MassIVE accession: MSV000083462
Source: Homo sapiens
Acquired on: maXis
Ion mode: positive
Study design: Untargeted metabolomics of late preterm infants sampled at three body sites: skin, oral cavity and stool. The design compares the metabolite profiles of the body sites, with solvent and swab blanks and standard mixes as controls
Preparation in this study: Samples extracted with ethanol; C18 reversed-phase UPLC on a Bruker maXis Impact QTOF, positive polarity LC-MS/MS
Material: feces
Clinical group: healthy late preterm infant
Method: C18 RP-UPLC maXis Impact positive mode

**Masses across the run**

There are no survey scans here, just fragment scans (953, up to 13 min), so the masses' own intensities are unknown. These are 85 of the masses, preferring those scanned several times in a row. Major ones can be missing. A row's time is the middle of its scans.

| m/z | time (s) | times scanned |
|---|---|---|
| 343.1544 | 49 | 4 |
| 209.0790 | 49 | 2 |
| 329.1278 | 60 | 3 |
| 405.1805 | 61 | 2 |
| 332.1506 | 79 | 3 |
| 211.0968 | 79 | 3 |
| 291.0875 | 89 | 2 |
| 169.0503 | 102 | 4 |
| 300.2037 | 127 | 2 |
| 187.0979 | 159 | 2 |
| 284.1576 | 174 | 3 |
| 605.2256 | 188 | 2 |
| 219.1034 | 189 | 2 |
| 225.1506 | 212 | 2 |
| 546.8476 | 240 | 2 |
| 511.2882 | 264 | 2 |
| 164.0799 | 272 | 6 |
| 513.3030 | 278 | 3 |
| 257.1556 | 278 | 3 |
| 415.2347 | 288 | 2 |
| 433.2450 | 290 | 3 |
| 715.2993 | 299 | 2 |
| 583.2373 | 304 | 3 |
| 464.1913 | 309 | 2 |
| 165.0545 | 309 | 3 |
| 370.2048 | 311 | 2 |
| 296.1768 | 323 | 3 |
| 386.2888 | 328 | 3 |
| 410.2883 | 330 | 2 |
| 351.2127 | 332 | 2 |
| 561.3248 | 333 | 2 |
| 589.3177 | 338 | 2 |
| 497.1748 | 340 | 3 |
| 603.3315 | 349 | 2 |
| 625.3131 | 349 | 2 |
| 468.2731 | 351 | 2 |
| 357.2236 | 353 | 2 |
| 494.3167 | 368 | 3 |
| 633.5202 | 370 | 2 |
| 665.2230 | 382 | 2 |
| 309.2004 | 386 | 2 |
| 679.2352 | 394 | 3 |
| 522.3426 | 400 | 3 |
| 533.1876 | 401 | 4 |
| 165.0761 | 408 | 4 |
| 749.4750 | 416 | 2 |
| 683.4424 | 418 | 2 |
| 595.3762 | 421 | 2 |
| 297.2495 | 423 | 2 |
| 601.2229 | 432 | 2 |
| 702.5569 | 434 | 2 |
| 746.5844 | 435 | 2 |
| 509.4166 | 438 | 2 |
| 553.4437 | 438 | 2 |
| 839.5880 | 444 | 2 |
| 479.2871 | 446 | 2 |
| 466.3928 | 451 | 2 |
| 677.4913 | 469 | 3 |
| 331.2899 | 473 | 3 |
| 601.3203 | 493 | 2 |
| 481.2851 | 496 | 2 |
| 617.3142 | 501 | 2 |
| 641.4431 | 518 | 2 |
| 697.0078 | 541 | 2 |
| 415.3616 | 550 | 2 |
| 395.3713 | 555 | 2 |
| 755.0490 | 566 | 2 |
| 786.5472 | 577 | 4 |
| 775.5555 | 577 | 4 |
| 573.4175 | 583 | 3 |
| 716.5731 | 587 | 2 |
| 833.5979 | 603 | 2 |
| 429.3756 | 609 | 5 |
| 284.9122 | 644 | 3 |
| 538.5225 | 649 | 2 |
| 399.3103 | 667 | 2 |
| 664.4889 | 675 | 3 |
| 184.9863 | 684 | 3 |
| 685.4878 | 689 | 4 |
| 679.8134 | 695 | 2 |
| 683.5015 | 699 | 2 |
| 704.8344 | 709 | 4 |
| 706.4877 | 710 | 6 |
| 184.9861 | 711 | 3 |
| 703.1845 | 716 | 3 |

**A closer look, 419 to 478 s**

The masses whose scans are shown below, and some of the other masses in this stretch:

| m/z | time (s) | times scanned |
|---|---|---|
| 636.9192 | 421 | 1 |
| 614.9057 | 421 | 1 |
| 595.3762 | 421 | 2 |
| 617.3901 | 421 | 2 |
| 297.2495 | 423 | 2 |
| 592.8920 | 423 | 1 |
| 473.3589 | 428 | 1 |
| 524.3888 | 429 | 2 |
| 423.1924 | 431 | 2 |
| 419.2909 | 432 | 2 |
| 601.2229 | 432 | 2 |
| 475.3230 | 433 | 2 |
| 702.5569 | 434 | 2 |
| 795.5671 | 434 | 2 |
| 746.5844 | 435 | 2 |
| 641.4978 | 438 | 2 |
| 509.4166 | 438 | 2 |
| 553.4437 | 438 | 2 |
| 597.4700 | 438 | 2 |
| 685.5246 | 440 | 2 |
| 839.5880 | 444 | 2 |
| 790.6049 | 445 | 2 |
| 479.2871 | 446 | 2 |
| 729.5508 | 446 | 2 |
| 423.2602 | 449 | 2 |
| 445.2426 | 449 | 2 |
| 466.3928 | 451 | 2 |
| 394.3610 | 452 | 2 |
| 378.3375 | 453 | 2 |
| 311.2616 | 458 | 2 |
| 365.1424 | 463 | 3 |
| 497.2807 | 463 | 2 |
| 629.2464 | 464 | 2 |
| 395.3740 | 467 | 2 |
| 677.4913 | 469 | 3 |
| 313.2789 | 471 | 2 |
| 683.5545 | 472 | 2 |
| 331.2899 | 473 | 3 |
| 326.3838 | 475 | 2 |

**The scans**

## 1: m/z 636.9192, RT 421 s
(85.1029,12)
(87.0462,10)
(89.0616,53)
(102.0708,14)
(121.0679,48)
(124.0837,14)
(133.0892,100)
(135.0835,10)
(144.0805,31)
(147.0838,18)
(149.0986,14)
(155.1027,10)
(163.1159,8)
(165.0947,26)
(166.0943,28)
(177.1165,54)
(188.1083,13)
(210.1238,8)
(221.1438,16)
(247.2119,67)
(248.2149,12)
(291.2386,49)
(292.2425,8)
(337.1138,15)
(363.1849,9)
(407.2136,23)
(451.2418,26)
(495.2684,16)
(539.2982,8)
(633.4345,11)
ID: By mass alone: 89.0616 C4H9O2+, 87.0462 C4H7O2+, 85.1029 C6H13+. No formula scored well. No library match.

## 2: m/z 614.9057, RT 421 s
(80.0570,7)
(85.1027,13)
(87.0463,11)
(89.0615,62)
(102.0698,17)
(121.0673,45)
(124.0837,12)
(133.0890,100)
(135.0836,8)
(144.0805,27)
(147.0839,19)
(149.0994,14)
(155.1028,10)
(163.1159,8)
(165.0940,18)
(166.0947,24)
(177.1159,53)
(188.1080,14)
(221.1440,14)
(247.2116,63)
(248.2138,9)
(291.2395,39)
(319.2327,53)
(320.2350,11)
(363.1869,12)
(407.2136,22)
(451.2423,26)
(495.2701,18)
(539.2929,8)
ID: By mass alone: 89.0615 C4H9O2+, 87.0463 C4H7O2+, 85.1027 C6H13+. No formula scored well. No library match.

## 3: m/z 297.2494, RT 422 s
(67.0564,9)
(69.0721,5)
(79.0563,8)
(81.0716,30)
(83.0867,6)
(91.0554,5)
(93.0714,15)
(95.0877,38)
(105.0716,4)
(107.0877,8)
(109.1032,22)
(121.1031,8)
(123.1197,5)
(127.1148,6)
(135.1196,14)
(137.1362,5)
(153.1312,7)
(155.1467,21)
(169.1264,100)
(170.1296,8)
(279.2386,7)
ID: By mass alone: 95.0877 C7H11+, 93.0714 C7H9+, 91.0554 C7H7+, 83.0867 C6H11+, 81.0716 C6H9+, 79.0563 C6H7+, 67.0564 C5H7+. No formula scored well. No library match.

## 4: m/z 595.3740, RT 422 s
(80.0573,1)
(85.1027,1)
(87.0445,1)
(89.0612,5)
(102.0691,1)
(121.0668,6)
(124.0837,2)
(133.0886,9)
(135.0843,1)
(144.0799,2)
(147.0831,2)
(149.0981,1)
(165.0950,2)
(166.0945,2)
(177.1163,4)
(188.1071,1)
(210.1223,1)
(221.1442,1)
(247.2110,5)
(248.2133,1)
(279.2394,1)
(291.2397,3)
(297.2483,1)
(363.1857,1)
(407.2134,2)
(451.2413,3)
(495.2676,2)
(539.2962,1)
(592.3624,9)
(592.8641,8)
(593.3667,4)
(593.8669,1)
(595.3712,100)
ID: By mass alone: 89.0612 C4H9O2+, 87.0445 C4H7O2+, 85.1027 C6H13+. No formula scored well. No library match.

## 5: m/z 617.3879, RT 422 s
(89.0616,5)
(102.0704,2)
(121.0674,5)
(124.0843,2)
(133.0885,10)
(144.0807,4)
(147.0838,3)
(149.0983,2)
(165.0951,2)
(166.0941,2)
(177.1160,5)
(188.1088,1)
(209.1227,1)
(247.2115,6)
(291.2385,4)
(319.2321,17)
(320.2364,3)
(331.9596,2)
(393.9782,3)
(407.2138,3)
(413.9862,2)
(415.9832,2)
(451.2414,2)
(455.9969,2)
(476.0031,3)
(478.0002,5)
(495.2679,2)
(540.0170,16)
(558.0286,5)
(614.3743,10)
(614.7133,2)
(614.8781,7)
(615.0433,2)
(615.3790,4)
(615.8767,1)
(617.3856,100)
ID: By mass alone: 89.0616 C4H9O2+. No formula scored well. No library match.

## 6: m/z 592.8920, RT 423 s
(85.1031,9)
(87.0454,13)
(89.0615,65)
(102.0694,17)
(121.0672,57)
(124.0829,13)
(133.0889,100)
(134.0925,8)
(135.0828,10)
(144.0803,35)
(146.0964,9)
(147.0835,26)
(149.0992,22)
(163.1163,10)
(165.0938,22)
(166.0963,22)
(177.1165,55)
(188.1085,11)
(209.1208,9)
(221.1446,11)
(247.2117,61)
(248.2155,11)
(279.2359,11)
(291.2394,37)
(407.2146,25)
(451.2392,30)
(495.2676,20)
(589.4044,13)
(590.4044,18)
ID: By mass alone: 89.0615 C4H9O2+, 87.0454 C4H7O2+, 85.1031 C6H13+. No formula scored well. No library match.

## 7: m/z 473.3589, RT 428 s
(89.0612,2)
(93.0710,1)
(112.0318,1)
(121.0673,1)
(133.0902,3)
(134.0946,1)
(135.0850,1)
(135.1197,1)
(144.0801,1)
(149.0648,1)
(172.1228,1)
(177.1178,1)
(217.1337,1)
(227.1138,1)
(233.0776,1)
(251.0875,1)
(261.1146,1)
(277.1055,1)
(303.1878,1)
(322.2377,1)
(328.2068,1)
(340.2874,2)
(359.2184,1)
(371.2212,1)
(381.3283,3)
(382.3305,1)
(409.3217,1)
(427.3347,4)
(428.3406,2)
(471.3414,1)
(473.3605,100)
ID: By mass alone: 93.0710 C7H9+, 89.0612 C4H9O2+. No formula scored well. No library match.

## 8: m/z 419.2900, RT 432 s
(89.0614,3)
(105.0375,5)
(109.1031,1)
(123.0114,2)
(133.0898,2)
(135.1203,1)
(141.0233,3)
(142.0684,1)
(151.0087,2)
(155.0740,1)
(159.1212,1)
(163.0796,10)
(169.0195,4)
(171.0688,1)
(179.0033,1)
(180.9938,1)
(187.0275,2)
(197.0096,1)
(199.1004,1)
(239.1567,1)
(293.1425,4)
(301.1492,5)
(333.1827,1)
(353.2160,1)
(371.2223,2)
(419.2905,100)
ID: By mass alone: 109.1031 C8H13+, 89.0614 C4H9O2+. No formula scored well. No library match.

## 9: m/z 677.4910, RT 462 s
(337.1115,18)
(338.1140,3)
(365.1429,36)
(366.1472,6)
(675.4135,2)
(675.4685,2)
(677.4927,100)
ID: Tentative composition C34H70NaO11+. This ion alone may not settle the call. Confidence 0.52.

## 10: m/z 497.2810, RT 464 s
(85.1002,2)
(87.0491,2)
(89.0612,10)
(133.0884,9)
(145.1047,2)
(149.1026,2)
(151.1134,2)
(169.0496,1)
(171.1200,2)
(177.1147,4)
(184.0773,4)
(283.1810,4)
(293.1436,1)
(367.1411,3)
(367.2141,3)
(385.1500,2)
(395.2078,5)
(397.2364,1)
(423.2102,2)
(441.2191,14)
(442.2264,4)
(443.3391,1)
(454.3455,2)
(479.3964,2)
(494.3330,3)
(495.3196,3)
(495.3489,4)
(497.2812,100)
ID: Losses from the precursor: C4H8 to 441.2191. By mass alone: 89.0612 C4H9O2+, 85.1002 C6H13+. No formula scored well. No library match.

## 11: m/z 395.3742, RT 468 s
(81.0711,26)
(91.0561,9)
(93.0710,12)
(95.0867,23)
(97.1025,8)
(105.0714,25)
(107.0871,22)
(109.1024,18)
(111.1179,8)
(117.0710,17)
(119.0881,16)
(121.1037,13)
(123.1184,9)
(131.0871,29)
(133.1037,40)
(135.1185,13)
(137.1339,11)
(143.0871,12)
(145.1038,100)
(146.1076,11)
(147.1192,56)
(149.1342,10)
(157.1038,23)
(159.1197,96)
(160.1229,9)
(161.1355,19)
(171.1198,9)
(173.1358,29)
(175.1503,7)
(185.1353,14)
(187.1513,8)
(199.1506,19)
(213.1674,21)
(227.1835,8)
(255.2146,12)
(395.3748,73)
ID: By mass alone: 149.1342 C11H17+, 137.1339 C10H17+, 135.1185 C10H15+, 123.1184 C9H15+, 117.0710 C9H9+, 111.1179 C8H15+, 109.1024 C8H13+, 107.0871 C8H11+, 97.1025 C7H13+, 95.0867 C7H11+, 93.0710 C7H9+, 81.0711 C6H9+. No formula scored well. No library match.

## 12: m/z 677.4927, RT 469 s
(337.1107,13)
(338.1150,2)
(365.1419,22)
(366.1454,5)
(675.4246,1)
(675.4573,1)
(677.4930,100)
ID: Candidate ion formulas, none certain: C40H70O6P+, score 0.10. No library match.

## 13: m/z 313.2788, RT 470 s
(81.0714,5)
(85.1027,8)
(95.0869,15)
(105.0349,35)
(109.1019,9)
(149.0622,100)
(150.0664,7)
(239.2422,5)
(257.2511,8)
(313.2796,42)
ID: Tentative composition C19H37O3+. A better scan would help confirm this. Some main peaks are unassigned, so the spectrum may be mixed.

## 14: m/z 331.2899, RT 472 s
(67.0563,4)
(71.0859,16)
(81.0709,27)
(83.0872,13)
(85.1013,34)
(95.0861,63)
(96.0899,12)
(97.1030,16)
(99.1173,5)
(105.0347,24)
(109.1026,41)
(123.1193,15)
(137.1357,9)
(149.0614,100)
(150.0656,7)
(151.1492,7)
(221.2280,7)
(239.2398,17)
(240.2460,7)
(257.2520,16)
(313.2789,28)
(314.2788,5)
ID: Tentative composition C19H39O4+. A better scan would help confirm this. Confidence 0.88.
Assigned peaks: 67.0563 C5H7+ | 71.0859 C5H11+ | 81.0709 C6H9+ | 83.0872 C6H11+ | 85.1013 C6H13+ | 95.0861 C7H11+ | 97.1030 C7H13+ | 99.1173 C7H15+ | 109.1026 C8H13+ | 151.1492 C11H19+ | 221.2280 C16H29+ | 239.2398 C16H31O+ | 313.2789 C19H37O3+

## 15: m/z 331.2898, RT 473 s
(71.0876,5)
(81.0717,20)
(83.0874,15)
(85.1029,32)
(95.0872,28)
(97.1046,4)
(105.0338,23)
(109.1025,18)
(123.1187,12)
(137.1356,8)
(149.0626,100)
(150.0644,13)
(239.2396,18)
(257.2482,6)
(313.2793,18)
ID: Tentative composition C19H39O4+. A better scan would help confirm this.

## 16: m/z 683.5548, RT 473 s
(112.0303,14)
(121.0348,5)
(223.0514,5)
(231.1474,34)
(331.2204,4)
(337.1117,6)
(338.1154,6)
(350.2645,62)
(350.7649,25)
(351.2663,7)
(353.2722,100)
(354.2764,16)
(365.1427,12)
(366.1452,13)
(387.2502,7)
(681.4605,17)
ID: Composition C38H76NaO8+; not identified further. A better scan would help confirm this.

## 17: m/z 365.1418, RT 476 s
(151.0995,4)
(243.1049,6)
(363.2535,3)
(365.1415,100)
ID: Tentative composition C20H22NaO5+. A better scan would help confirm this.

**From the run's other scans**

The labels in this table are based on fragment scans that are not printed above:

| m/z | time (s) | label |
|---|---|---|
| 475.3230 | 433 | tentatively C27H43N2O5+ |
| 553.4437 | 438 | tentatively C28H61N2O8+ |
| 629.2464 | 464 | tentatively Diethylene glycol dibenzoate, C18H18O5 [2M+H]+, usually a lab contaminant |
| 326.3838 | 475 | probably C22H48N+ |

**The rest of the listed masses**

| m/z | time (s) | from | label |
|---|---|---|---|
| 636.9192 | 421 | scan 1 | unknown |
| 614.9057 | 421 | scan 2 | unknown |
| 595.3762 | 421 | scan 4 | unknown |
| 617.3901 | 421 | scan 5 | unknown |
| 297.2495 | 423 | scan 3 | unknown |
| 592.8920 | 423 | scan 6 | unknown |
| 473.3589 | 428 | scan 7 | unknown |
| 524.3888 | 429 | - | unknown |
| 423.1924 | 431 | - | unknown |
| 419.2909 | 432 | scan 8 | unknown |
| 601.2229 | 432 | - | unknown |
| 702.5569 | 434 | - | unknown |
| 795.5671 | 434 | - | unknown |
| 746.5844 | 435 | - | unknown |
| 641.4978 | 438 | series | likely a PEG-type polymer or detergent, in a series 44.026 Da apart in neutral mass |
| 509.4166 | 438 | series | likely a PEG-type polymer or detergent, in a series 44.026 Da apart in neutral mass |
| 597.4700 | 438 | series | likely a PEG-type polymer or detergent, in a series 44.026 Da apart in neutral mass |
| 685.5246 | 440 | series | likely a PEG-type polymer or detergent, in a series 44.026 Da apart in neutral mass |
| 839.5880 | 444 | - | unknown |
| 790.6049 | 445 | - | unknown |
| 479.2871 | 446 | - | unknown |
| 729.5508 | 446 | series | likely a PEG-type polymer or detergent, in a series 44.026 Da apart in neutral mass |
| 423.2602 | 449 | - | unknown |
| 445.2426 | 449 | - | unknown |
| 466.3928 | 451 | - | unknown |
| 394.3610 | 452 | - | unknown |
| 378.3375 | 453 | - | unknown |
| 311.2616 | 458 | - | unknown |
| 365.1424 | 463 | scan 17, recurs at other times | tentatively C20H22NaO5+ (perhaps background, or a peak's tail) |
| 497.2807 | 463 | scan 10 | unknown |
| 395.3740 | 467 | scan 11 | unknown |
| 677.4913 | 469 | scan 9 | tentatively C34H70NaO11+ |
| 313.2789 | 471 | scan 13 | tentatively C19H37O3+ (the spectrum may be mixed) |
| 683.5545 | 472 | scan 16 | probably C38H76NaO8+ |
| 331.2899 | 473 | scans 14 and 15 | tentatively C19H39O4+ |